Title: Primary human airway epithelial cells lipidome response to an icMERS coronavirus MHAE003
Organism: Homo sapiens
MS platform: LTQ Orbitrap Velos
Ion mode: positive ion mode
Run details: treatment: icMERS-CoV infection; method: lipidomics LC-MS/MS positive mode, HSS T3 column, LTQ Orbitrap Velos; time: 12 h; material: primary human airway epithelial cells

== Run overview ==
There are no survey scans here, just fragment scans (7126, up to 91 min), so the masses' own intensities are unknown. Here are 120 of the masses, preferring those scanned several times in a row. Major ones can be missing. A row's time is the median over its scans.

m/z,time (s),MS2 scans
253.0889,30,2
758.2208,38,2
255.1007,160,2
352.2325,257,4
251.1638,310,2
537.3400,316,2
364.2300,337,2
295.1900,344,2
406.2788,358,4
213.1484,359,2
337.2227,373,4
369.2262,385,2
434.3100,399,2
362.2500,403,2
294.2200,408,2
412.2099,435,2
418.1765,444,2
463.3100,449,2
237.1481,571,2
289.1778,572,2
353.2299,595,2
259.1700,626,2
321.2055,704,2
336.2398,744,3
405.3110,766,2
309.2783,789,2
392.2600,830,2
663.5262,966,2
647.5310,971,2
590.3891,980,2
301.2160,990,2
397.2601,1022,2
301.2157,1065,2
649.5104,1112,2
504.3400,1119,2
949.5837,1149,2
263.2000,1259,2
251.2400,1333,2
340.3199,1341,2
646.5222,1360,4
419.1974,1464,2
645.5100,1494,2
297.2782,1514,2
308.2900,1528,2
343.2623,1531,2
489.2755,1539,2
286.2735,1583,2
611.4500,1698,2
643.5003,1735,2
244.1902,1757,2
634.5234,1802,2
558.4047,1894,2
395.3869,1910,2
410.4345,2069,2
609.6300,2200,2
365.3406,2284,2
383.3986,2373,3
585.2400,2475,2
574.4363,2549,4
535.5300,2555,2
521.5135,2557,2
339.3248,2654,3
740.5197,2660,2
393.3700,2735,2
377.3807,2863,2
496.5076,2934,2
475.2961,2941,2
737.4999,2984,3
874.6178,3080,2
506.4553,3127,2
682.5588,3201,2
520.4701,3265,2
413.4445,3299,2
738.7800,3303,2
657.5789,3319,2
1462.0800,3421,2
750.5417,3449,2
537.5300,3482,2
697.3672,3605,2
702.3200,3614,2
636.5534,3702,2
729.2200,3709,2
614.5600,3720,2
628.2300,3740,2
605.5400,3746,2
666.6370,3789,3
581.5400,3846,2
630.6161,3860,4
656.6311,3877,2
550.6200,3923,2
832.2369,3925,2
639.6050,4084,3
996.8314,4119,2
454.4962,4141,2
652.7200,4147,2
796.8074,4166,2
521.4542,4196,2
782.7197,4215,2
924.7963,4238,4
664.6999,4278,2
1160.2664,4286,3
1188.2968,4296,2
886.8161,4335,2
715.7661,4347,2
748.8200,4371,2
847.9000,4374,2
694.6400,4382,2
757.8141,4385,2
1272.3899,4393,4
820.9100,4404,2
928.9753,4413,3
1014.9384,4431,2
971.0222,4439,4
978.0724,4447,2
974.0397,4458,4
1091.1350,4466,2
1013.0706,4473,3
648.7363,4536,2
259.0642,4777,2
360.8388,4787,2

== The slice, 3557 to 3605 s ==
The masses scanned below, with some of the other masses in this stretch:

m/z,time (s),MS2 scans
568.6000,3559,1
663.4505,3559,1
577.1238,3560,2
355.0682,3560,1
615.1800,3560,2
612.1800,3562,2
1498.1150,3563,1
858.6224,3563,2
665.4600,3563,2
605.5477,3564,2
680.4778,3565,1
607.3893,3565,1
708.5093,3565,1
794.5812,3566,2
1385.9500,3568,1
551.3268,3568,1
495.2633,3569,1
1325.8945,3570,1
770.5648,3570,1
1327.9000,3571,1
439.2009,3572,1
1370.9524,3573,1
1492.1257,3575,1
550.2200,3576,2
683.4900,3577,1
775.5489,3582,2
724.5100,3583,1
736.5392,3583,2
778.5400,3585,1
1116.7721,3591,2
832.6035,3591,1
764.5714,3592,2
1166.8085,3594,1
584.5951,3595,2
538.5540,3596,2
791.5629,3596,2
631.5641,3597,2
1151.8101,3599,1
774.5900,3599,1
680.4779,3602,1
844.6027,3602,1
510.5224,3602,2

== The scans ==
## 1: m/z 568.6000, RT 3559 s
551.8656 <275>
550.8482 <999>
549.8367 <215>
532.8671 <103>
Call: The ion is C37H78NO2+. This scan alone may not settle the call.

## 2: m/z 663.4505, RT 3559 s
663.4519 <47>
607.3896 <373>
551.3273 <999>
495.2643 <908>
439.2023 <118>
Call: Likely Tris(2,4-di-tert-butylphenyl)phosphate, CC(C)(C)c1ccc(OP(=O)(Oc2ccc(C(C)(C)C)cc2C(C)(C)C)Oc2ccc(C(C)(C)C)cc2C(C)(C)C)c(C(C)(C)C)c1 (C42H63O4P, [M+H]+). Estimated probability 0.80.
Possible structures for C42H63O4P [M+H]+ (probability):
Tris(2,4-di-tert-butylphenyl)phosphate, CC(C)(C)c1ccc(OP(=O)(Oc2ccc(C(C)(C)C)cc2C(C)(C)C)Oc2ccc(C(C)(C)C)cc2C(C)(C)C)c(C(C)(C)C)c1 (80%)
tris(3,5-ditert-butylphenyl) phosphate, CC(C)(C)c1cc(OP(=O)(Oc2cc(C(C)(C)C)cc(C(C)(C)C)c2)Oc2cc(C(C)(C)C)cc(C(C)(C)C)c2)cc(C(C)(C)C)c1 (4%)
not listed (16%)
Peak formulas, by exact mass:
663.4519 = C42H64O4P+ (precursor)
607.3896 = C38H56O4P+
551.3273 = C34H48O4P+
495.2643 = C30H40O4P+
439.2023 = C26H32O4P+

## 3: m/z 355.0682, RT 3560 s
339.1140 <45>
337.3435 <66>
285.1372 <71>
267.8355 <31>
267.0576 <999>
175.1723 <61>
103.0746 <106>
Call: Reads as siloxane background ion. This scan alone may not settle the call. Estimated probability 0.93.

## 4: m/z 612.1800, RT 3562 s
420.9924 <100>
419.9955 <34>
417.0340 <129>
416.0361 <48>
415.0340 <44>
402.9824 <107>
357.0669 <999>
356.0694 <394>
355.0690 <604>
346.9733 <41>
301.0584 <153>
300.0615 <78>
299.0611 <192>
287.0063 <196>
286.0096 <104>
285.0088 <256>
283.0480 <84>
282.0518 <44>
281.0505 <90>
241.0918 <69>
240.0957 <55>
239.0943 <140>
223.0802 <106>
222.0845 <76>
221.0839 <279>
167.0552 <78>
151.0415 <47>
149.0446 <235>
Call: Reads as siloxane background ion. This scan alone may not settle the call. Estimated probability 0.90.

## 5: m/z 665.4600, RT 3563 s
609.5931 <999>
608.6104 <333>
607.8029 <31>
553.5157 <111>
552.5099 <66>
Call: Best ion formula, uncertain: C42H64O4P+. What was isolated is the M+2 isotope of that ion.

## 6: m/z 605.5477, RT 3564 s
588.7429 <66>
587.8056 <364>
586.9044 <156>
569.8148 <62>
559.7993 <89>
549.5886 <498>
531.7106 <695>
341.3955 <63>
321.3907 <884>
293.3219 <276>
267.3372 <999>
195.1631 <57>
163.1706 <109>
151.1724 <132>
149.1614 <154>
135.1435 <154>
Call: The ion is C39H73O4+. This scan alone may not settle the call.

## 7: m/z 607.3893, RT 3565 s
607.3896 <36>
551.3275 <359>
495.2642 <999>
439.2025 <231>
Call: C38H56O4P+; most likely C38H55O4P as [M+H]+. No structure assigned. Estimated probability 0.88.
Possible structures for C38H55O4P [M+H]+ (probability):
CC(C)(C)c1ccc(OP(=O)(Oc2ccc(C(C)(C)C)cc2C(C)(C)C)Oc2ccc(C(C)(C)C)cc2C(C)(C)C)cc1 (in silico) (16%)
(2-tert-butylphenyl) bis(2,4-ditert-butylphenyl) phosphate, CC(C)(C)c1ccc(OP(=O)(Oc2ccccc2C(C)(C)C)Oc2ccc(C(C)(C)C)cc2C(C)(C)C)c(C(C)(C)C)c1 (4%)
not listed (80%)
Peak formulas, by exact mass:
607.3896 = C38H56O4P+ (precursor)
551.3275 = C34H48O4P+
495.2642 = C30H40O4P+
439.2025 = C26H32O4P+

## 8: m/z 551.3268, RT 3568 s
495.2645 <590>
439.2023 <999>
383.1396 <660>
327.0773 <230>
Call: Tentatively bis(2,4-ditert-butylphenyl) phenyl phosphate, CC(C)(C)c1ccc(OP(=O)(Oc2ccccc2)Oc2ccc(C(C)(C)C)cc2C(C)(C)C)c(C(C)(C)C)c1 or a related isomer (C34H47O4P, [M+H]+). Estimated probability 0.52.
Possible structures for C34H47O4P [M+H]+ (probability):
bis(2,4-ditert-butylphenyl) phenyl phosphate, CC(C)(C)c1ccc(OP(=O)(Oc2ccccc2)Oc2ccc(C(C)(C)C)cc2C(C)(C)C)c(C(C)(C)C)c1 (34%)
not listed (66%)
Peak formulas, by exact mass:
495.2645 = C30H40O4P+
439.2023 = C26H32O4P+
383.1396 = C22H24O4P+
327.0773 = C18H16O4P+

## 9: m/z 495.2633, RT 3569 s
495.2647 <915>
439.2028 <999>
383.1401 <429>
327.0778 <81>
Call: Tentatively tris(4-tert-butylphenyl) phosphate, CC(C)(C)c1ccc(OP(=O)(Oc2ccc(C(C)(C)C)cc2)Oc2ccc(C(C)(C)C)cc2)cc1 (C30H39O4P, [M+H]+). Estimated probability 0.53.
Possible structures for C30H39O4P [M+H]+ (probability):
tris(4-tert-butylphenyl) phosphate, CC(C)(C)c1ccc(OP(=O)(Oc2ccc(C(C)(C)C)cc2)Oc2ccc(C(C)(C)C)cc2)cc1 (53%)
Tris(tert-butylphenyl) phosphate, CC(C)(C)c1ccccc1OP(=O)(Oc1ccccc1C(C)(C)C)Oc1ccccc1C(C)(C)C (9%)
tris[4-(2-methylpropyl)phenyl] phosphate, CC(C)Cc1ccc(OP(=O)(Oc2ccc(CC(C)C)cc2)Oc2ccc(CC(C)C)cc2)cc1 (6%)
not listed (32%)
Peak formulas, by exact mass:
495.2647 = C30H40O4P+ (precursor)
439.2028 = C26H32O4P+
383.1401 = C22H24O4P+
327.0778 = C18H16O4P+

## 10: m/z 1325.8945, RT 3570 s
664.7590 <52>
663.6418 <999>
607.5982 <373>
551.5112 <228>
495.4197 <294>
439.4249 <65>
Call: Best ion formula, uncertain: C84H127O8P2+. This ion alone may not settle the call. Some main peaks are unassigned, so the spectrum may be mixed.

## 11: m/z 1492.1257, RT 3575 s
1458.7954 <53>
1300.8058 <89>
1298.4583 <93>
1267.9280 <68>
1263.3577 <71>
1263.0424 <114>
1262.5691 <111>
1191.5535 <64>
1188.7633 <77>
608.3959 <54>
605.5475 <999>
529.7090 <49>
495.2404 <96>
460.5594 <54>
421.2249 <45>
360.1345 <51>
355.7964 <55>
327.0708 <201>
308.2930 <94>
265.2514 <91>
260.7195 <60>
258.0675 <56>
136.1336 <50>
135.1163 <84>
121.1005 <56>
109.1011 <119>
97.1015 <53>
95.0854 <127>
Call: Low-mass fragments fit 135.1163 C10H15+, 121.1005 C9H13+, 109.1011 C8H13+, 97.1015 C7H13+, 95.0854 C7H11+.

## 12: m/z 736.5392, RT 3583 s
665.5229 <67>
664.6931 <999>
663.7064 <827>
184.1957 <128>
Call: Best ion formula, uncertain: C51H71NNaO+. Some main peaks are unassigned, so the spectrum may be mixed.

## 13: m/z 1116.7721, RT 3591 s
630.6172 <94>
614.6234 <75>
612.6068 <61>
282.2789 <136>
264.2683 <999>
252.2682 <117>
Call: Tentatively iGb3Cer d18:1/24:1, CCCCCCCCC=CCCCCCCCCCCCCCC(=O)NC(COC1OC(CO)C(OC2OC(CO)C(O)C(OC3OC(CO)C(O)C(O)C3O)C2O)C(O)C1O)C(O)C=CCCCCCCCCCCCCC or a related isomer (C60H111NO18, [M+H-H2O]+). Estimated probability 0.51.
Peak formulas, by exact mass:
630.6172 = C42H80NO2+
614.6234 = C42H80NO+
282.2789 = C18H36NO+
264.2683 = C18H34N+
252.2682 = C17H34N+

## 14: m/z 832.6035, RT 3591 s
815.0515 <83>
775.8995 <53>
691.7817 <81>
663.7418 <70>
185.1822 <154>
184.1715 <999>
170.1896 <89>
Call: Best ion formula, uncertain: C45H87NO10P+. This scan alone may not settle the call. Some main peaks are unassigned, so the spectrum may be mixed.

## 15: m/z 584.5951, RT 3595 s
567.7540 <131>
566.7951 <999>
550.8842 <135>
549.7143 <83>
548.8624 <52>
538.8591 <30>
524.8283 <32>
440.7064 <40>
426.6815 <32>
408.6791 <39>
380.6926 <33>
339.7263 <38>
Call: Best ion formula, uncertain: C37H78NO3+. This scan alone may not settle the call. Some main peaks are unassigned, so the spectrum may be mixed.

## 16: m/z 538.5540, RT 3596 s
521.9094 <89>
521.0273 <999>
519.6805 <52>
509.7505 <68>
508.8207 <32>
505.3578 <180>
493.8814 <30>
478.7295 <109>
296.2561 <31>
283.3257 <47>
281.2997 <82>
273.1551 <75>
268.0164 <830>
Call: Best ion formula, uncertain: C35H72NO2+. Some main peaks are unassigned, so the spectrum may be mixed.

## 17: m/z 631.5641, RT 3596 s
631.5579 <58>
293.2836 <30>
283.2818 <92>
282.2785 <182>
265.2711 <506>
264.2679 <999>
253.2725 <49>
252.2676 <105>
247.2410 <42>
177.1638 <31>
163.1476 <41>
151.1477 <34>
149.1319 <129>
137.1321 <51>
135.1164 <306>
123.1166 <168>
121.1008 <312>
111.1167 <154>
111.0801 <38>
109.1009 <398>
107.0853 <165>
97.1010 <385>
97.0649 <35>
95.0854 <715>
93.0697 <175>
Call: Best ion formula, uncertain: C41H75O4+. This scan alone may not settle the call. Estimated probability 0.79.
Peak formulas, by exact mass:
631.5579 = C41H75O4+ (precursor)
247.2410 = C18H31+
163.1476 = C12H19+
149.1319 = C11H17+
137.1321 = C10H17+
135.1164 = C10H15+
123.1166 = C9H15+
121.1008 = C9H13+
111.1167 = C8H15+
109.1009 = C8H13+
107.0853 = C8H11+
97.1010 = C7H13+
95.0854 = C7H11+
93.0697 = C7H9+

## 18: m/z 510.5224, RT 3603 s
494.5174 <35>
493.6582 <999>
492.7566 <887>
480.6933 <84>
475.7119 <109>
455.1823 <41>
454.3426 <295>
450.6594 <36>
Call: The ion is C33H68NO2+. This scan alone may not settle the call. Some main peaks are unassigned, so the spectrum may be mixed.

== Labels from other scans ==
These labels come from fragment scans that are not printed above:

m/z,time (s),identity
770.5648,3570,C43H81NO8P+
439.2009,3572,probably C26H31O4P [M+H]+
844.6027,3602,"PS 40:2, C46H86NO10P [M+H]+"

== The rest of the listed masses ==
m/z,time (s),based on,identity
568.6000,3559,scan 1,probably C37H78NO2+
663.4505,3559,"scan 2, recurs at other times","likely Tris(2,4-di-tert-butylphenyl)phosphate, C42H63O4P [M+H]+, usually a lab contaminant (perhaps background, or a peak's tail)"
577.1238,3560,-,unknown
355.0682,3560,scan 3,probably a siloxane background ion
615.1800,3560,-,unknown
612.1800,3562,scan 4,probably a siloxane background ion
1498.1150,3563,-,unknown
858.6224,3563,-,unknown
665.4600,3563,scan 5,perhaps an isotope peak of C42H64O4P+
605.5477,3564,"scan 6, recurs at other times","probably C39H73O4+ (perhaps background, or a peak's tail)"
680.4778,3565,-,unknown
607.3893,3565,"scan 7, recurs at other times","probably C38H55O4P [M+H]+ (perhaps background, or a peak's tail)"
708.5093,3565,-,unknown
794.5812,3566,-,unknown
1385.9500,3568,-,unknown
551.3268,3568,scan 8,"tentatively bis(2,4-ditert-butylphenyl) phenyl phosphate or an isomer, C34H47O4P [M+H]+, usually a lab contaminant"
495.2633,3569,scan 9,"tentatively tris(4-tert-butylphenyl) phosphate, C30H39O4P [M+H]+, usually a lab contaminant"
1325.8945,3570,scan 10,tentatively C84H127O8P2+ (the spectrum may be mixed)
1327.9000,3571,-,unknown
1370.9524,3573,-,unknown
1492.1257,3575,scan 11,unknown
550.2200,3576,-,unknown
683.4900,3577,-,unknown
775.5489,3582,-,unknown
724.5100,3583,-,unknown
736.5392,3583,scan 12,tentatively C51H71NNaO+ (the spectrum may be mixed)
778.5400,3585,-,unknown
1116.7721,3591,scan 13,"tentatively iGb3Cer d18:1/24:1 or an isomer, C60H111NO18 [M+H-H2O]+"
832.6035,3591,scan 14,tentatively C45H87NO10P+ (the spectrum may be mixed)
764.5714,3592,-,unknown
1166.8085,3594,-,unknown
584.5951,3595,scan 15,tentatively C37H78NO3+ (the spectrum may be mixed)
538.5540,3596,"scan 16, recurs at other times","tentatively C35H72NO2+ (the spectrum may be mixed) (perhaps background, or a peak's tail)"
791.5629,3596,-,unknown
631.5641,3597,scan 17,tentatively C41H75O4+
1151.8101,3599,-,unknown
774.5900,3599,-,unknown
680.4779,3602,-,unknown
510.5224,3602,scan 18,probably C33H68NO2+ (the spectrum may be mixed)